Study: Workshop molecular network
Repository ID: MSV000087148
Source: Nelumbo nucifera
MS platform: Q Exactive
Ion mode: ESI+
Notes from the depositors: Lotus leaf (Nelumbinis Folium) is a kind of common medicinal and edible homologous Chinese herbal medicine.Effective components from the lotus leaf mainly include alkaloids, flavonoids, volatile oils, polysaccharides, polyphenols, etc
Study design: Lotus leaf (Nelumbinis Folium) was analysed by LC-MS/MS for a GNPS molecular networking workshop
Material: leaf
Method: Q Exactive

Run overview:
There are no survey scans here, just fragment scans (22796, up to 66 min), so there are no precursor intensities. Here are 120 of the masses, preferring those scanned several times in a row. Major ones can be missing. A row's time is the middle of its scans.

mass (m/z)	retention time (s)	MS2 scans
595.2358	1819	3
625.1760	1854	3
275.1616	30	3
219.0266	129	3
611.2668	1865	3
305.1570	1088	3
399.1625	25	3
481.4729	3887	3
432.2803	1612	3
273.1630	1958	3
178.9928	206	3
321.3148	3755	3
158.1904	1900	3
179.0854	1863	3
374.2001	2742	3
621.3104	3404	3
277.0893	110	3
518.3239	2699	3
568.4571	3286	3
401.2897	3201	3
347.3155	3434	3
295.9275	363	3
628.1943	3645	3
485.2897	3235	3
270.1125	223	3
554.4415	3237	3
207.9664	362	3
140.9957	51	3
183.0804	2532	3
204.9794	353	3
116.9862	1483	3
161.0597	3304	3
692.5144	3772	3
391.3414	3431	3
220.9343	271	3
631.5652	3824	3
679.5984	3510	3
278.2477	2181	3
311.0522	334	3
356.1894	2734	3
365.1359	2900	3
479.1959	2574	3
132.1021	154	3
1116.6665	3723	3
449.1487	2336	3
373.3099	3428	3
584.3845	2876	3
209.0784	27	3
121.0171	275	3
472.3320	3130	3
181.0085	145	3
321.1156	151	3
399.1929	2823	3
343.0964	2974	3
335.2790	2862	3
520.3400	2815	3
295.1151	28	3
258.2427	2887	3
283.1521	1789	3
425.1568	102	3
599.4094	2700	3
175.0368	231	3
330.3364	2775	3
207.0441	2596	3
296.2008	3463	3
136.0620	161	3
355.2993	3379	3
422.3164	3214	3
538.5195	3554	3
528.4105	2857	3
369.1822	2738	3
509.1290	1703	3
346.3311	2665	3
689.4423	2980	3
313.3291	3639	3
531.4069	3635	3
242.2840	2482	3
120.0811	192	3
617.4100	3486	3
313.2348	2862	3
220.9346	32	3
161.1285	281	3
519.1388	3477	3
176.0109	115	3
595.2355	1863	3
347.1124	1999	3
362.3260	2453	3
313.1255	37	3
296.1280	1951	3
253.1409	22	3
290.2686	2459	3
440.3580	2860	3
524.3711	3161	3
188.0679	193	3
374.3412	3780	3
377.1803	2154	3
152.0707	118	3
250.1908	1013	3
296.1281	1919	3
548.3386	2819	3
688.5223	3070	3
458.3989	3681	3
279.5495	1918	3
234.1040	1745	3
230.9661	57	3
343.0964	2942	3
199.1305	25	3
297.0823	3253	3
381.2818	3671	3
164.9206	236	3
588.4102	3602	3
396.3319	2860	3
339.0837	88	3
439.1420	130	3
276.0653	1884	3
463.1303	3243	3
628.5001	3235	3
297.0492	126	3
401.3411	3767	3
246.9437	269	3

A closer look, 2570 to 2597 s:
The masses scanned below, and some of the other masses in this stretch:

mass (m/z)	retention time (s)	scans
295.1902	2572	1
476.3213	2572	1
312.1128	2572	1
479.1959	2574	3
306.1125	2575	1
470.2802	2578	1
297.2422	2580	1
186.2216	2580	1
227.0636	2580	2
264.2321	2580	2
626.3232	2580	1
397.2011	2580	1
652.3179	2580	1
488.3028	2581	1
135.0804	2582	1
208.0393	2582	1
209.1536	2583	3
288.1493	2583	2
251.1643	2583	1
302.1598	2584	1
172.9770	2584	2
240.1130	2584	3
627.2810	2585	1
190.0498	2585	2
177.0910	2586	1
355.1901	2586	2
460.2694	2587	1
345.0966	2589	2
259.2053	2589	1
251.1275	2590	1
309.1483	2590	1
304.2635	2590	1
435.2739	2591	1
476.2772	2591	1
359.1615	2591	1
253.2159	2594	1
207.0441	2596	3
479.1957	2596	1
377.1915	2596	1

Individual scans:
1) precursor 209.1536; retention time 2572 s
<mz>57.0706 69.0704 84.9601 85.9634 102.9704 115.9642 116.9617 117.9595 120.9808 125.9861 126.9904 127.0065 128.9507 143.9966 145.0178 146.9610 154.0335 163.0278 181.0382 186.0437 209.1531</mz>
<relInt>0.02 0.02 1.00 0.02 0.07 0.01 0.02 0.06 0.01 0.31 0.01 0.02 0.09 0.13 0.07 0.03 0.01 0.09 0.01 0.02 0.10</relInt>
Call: Best ion formula, uncertain: C13H21O2+. The call may need more than this one scan. Much of the strong signal is not assigned to this ion.

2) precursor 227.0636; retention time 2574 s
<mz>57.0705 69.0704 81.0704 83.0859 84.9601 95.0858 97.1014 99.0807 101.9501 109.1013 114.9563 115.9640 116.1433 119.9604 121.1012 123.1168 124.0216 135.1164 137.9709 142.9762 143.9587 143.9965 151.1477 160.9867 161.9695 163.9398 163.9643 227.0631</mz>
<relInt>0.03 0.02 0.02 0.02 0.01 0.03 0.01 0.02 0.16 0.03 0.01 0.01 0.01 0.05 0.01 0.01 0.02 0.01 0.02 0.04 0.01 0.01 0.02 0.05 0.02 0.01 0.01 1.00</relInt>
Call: Not annotated.

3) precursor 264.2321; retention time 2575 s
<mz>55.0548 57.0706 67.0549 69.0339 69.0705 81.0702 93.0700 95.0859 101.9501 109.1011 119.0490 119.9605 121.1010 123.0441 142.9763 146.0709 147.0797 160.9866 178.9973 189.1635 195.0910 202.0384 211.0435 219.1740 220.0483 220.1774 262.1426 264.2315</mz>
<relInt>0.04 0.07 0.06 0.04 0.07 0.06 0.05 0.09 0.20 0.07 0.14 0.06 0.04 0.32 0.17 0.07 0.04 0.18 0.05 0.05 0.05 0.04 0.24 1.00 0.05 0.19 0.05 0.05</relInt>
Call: Composition C17H30NO+; not identified further. Much of the strong signal is not assigned to this ion.

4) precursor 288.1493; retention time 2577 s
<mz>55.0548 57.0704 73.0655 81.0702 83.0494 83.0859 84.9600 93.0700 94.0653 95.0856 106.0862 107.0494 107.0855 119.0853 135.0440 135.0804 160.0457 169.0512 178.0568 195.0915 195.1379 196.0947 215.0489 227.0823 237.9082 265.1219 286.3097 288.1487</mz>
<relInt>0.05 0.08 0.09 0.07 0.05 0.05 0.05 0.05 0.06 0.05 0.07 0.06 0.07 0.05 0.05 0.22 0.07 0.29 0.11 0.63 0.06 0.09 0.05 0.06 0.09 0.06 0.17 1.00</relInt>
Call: [M+H]+ of C19H17N3; best candidate, uncertain: C.I. Basic Red 9, N=C1C=CC(=C(c2ccc(N)cc2)c2ccc(N)cc2)C=C1.

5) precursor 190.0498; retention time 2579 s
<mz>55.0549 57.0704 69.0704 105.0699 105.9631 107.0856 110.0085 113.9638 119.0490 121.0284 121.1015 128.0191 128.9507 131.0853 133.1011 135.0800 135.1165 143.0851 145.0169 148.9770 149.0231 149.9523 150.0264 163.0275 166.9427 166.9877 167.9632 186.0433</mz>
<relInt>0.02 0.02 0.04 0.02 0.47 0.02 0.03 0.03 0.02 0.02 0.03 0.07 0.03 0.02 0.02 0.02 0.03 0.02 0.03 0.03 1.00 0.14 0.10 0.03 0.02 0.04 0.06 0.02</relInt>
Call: Best ion formula, uncertain: C10H8NO3+.
Peak formulas, by exact mass:
  149.0231 = C8H5O3+ loss of C2H3N

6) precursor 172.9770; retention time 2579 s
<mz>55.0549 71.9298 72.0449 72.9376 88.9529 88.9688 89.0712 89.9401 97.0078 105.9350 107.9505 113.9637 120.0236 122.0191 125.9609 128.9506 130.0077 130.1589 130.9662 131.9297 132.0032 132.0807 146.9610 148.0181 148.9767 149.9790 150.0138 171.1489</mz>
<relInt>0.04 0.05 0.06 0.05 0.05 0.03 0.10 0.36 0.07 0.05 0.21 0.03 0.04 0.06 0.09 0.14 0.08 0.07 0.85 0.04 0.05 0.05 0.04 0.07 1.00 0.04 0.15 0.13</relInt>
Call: Likely inorganic or metal-containing ion.

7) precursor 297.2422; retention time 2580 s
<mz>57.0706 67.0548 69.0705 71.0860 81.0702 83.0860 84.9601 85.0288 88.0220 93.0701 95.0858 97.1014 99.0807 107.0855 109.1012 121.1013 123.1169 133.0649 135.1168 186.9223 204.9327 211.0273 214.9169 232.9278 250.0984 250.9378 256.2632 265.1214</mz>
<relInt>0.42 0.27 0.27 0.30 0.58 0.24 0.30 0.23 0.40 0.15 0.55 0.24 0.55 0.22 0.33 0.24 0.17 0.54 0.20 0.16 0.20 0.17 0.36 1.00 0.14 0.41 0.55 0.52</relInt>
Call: Composition C18H33O3+; not identified further.
Peak formulas, by exact mass:
  57.0706 = C4H9+
  67.0548 = C5H7+
  69.0705 = C5H9+
  71.0860 = C5H11+
  81.0702 = C6H9+
  83.0860 = C6H11+
  85.0288 = C4H5O2+
  93.0701 = C7H9+
  95.0858 = C7H11+
  97.1014 = C7H13+
  99.0807 = C6H11O+ loss of C12H22O2
  107.0855 = C8H11+ loss of C10H22O3
  109.1012 = C8H13+ loss of C10H20O3
  121.1013 = C9H13+ loss of C9H20O3
  123.1169 = C9H15+ loss of C9H18O3
  133.0649 = C9H9O+
  135.1168 = C10H15+ loss of C8H18O3

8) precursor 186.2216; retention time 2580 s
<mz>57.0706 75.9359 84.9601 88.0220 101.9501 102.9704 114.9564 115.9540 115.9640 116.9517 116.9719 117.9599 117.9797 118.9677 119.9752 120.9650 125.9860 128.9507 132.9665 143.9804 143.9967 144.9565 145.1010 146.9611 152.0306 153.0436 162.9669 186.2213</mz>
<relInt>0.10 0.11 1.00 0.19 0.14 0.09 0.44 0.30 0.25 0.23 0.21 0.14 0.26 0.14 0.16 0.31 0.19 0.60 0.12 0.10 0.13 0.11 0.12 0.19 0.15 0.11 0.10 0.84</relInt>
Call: Likely inorganic or metal-containing ion.

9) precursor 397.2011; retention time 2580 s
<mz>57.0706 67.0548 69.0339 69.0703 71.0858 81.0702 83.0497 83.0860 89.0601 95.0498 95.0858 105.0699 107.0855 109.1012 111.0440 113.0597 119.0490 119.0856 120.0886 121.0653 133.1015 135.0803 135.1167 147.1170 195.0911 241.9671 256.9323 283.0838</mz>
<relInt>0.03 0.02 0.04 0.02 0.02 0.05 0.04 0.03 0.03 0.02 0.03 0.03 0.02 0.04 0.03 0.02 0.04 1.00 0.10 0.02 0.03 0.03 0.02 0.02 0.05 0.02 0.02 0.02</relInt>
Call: Composition C24H29O5+; not identified further.
Peak formulas, by exact mass:
  69.0339 = C4H5O+
  81.0702 = C6H9+
  119.0490 = C8H7O+
  119.0856 = C9H11+
Candidates for C24H30O6 [M+H-H2O]+, with the chance of each:
  Dimethyldibenzylidene sorbitol, Cc1ccc(C2OC3COC(c4ccc(C)c(C)c4)OC3C(C(O)CO)O2)cc1C 0.21
  Cc1ccc(C)c(C2OC3COC(c4cc(C)ccc4C)OC3C(C(O)CO)O2)c1 0.07
  other 0.72

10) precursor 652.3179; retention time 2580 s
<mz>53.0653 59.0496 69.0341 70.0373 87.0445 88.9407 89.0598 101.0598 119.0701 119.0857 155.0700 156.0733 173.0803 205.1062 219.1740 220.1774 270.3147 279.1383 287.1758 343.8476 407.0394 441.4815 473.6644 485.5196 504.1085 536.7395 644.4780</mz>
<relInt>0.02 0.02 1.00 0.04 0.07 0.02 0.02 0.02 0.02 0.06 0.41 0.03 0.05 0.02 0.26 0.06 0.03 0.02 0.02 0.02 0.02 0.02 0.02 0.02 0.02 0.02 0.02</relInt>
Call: Likely formula C29H46O15 ([M+NH4]+, ion C29H50NO15+). Likely class: Carboxylic acids and derivatives.
Peak formulas, by exact mass:
  69.0341 = C4H5O+
  87.0445 = C4H7O2+
  119.0857 = C9H11+
  155.0700 = C8H11O3+
  173.0803 = C8H13O4+
  219.1740 = C15H23O+
Candidates for C29H46O15 [M+NH4]+, with the chance of each:
  COC(=O)CC(C)OC(=O)CC(C)OC(=O)CC(C)OC(=O)CC(C)OC(=O)CC(C)OC(=O)CC(C)OC(=O)CC(C)O (in silico) 0.17
  other 0.83

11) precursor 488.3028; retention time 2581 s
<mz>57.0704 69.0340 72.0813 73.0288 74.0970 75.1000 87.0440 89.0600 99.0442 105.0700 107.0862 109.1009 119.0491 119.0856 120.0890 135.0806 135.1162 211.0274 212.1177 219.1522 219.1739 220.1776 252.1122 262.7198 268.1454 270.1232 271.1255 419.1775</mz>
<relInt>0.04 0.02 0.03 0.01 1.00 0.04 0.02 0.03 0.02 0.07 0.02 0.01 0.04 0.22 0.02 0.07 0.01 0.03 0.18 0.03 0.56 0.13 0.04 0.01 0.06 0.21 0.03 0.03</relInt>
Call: Low-mass fragments fit 135.0806 C9H11O+, 119.0856 C9H11+, 105.0700 C8H9+, 74.0970 C4H12N+.

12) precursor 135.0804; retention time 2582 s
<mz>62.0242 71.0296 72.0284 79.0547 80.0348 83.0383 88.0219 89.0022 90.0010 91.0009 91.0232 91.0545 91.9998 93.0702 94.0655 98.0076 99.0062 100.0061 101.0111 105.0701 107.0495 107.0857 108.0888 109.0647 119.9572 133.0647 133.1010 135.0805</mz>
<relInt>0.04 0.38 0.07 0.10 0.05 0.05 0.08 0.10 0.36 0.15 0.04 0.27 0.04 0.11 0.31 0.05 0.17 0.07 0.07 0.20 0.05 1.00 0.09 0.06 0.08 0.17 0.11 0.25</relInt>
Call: Likely formula C9H10O ([M+H]+, ion C9H11O+).

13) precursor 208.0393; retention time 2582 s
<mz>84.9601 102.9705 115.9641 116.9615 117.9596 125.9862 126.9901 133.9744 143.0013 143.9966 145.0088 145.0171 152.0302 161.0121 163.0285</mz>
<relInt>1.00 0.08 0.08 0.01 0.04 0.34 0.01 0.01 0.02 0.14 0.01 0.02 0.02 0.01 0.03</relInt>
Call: Probably not a sample metabolite as such: calcium adduct ion, CaC7H10N3O2+.

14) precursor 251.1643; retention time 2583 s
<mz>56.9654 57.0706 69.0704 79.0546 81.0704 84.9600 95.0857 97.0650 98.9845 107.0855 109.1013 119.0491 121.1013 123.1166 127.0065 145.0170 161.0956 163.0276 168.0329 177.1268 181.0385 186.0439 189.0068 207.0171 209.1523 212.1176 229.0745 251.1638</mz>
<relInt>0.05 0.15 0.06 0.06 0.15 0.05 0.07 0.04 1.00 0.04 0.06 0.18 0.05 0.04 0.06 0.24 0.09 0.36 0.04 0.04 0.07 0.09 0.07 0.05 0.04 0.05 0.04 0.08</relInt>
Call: Low-mass fragments fit 121.1013 C9H13+, 109.1013 C8H13+, 95.0857 C7H11+, 81.0704 C6H9+, 79.0546 C6H7+, 69.0704 C5H9+.

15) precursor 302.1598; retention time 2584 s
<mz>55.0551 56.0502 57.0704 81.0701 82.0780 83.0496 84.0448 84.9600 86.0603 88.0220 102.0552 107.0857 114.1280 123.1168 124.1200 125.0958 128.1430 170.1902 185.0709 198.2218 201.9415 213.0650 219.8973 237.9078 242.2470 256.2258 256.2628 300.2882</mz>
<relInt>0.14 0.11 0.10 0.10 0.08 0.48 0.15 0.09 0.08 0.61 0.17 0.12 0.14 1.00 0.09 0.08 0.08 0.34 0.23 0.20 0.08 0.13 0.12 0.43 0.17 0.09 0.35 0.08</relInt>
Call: Composition C14H24NO6+; not identified further.
Peak formulas, by exact mass:
  55.0551 = C4H7+
  56.0502 = C3H6N+
  57.0704 = C4H9+
  81.0701 = C6H9+
  83.0496 = C5H7O+
  84.0448 = C4H6NO+
  86.0603 = C4H8NO+
  102.0552 = C4H8NO2+
  107.0857 = C8H11+ loss of C6H13NO6
  114.1280 = C7H16N+ loss of C7H8O6
  123.1168 = C9H15+ loss of C5H9NO6
  125.0958 = C8H13O+ loss of C6H11NO5
  128.1430 = C8H18N+ loss of C6H6O6
  170.1902 = C11H24N+ loss of C3O6

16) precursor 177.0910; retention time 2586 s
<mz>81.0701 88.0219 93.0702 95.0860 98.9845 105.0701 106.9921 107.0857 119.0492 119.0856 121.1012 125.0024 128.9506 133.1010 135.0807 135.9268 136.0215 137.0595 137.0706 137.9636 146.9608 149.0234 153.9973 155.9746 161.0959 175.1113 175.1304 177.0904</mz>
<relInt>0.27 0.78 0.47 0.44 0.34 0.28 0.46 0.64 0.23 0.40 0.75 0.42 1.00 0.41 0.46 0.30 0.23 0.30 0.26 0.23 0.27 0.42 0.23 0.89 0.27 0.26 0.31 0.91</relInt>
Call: Best ion formula, uncertain: C11H13O2+.

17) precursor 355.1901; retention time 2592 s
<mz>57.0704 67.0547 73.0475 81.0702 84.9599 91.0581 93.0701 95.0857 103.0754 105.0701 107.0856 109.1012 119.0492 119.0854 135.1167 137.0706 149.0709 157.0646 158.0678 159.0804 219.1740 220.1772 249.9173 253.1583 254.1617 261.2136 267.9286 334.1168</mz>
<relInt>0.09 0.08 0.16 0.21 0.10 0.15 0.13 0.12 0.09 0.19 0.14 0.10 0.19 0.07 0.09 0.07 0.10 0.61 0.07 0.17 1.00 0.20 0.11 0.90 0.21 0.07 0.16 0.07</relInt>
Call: Likely formula C22H26O4 ([M+H]+, ion C22H27O4+). Likely class: Steroids and steroid derivatives.
Peak formulas, by exact mass:
  57.0704 = C4H9+
  67.0547 = C5H7+
  81.0702 = C6H9+
  93.0701 = C7H9+
  95.0857 = C7H11+
  103.0754 = C5H11O2+
  105.0701 = C8H9+
  107.0856 = C8H11+
  109.1012 = C8H13+
  119.0492 = C8H7O+
  119.0854 = C9H11+
  135.1167 = C10H15+
  157.0646 = C11H9O+ loss of C11H18O3
  159.0804 = C11H11O+ loss of C11H16O3
  219.1740 = C15H23O+ loss of C7H4O3
  253.1583 = C18H21O+ loss of C4H6O3
Candidates for C22H26O4 [M+H]+, with the chance of each:
  CC(=O)Oc1ccc2c(c1)C=CC1C2CCC2(C)C(OC(C)=O)CCC12 (in silico) 0.13
  other 0.87

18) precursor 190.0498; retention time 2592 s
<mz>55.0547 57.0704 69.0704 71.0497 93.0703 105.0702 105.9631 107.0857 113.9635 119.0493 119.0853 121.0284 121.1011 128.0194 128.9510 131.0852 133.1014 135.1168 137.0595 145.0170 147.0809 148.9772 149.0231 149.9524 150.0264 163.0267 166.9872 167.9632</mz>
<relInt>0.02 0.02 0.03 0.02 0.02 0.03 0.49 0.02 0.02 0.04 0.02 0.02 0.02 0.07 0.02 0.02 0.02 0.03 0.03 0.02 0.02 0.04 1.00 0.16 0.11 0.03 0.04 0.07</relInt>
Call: Best ion formula, uncertain: C10H8NO3+.
Peak formulas, by exact mass:
  119.0493 = C8H7O+ loss of C2HNO2
  149.0231 = C8H5O3+ loss of C2H3N

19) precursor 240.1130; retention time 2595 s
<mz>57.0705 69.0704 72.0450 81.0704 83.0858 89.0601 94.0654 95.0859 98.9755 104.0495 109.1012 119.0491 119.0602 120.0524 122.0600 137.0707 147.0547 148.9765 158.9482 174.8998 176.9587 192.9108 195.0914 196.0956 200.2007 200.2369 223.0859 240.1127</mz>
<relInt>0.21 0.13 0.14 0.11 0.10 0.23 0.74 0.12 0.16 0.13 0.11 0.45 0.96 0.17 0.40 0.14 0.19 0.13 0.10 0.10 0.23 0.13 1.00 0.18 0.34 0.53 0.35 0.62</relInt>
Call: Likely formula C14H13N3O ([M+H]+, ion C14H14N3O+).
Peak formulas, by exact mass:
  57.0705 = C4H9+ loss of C10H5N3O
  69.0704 = C5H9+ loss of C9H5N3O
  72.0450 = C3H6NO+ loss of C11H8N2
  81.0704 = C6H9+ loss of C8H5N3O
  94.0654 = C6H8N+ loss of C8H6N2O
  104.0495 = C7H6N+ loss of C7H8N2O
  119.0491 = C8H7O+ loss of C6H7N3
  119.0602 = C7H7N2+ loss of C7H7NO
  122.0600 = C7H8NO+ loss of C7H6N2
  137.0707 = C7H9N2O+ loss of C7H5N
  147.0547 = C8H7N2O+ loss of C6H7N
  195.0914 = C13H11N2+ loss of CH3NO
  223.0859 = C14H11N2O+ loss of NH3
  240.1127 = C14H14N3O+ (precursor)

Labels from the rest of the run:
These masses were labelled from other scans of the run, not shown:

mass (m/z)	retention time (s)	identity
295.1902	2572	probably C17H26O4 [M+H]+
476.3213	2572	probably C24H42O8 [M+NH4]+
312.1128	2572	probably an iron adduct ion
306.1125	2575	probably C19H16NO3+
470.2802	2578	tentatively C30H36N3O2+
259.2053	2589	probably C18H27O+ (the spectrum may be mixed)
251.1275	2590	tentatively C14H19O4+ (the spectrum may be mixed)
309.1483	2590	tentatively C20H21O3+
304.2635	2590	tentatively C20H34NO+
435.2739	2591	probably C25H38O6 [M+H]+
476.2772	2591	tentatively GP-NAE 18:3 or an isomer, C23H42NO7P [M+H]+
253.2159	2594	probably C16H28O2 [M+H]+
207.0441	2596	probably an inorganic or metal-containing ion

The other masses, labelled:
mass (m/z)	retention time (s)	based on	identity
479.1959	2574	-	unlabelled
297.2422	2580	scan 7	C18H33O3+
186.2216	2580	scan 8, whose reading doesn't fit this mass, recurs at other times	unlabelled (perhaps background, or a peak's tail)
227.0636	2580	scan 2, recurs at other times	unlabelled (perhaps background, or a peak's tail)
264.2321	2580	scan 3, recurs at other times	probably C17H30NO+ (the spectrum may be mixed) (perhaps background, or a peak's tail)
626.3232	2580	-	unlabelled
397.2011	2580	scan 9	C24H29O5+
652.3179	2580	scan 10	probably C29H46O15 [M+NH4]+
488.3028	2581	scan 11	unlabelled
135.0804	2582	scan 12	probably C9H10O [M+H]+
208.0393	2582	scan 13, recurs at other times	probably a calcium adduct ion (perhaps background, or a peak's tail)
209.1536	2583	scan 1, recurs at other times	tentatively C13H21O2+ (the spectrum may be mixed) (perhaps background, or a peak's tail)
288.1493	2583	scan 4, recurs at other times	tentatively C.I. Basic Red 9, C19H17N3 [M+H]+, usually a lab contaminant (perhaps background, or a peak's tail)
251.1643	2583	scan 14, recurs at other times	unlabelled (perhaps background, or a peak's tail)
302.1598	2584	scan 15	C14H24NO6+
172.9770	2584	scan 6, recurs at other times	probably an inorganic or metal-containing ion (perhaps background, or a peak's tail)
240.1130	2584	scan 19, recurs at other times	probably C14H13N3O [M+H]+ (perhaps background, or a peak's tail)
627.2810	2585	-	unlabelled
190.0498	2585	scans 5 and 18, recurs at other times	tentatively C10H8NO3+ (perhaps background, or a peak's tail)
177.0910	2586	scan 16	tentatively C11H13O2+
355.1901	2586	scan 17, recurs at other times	probably C22H26O4 [M+H]+ (perhaps background, or a peak's tail)
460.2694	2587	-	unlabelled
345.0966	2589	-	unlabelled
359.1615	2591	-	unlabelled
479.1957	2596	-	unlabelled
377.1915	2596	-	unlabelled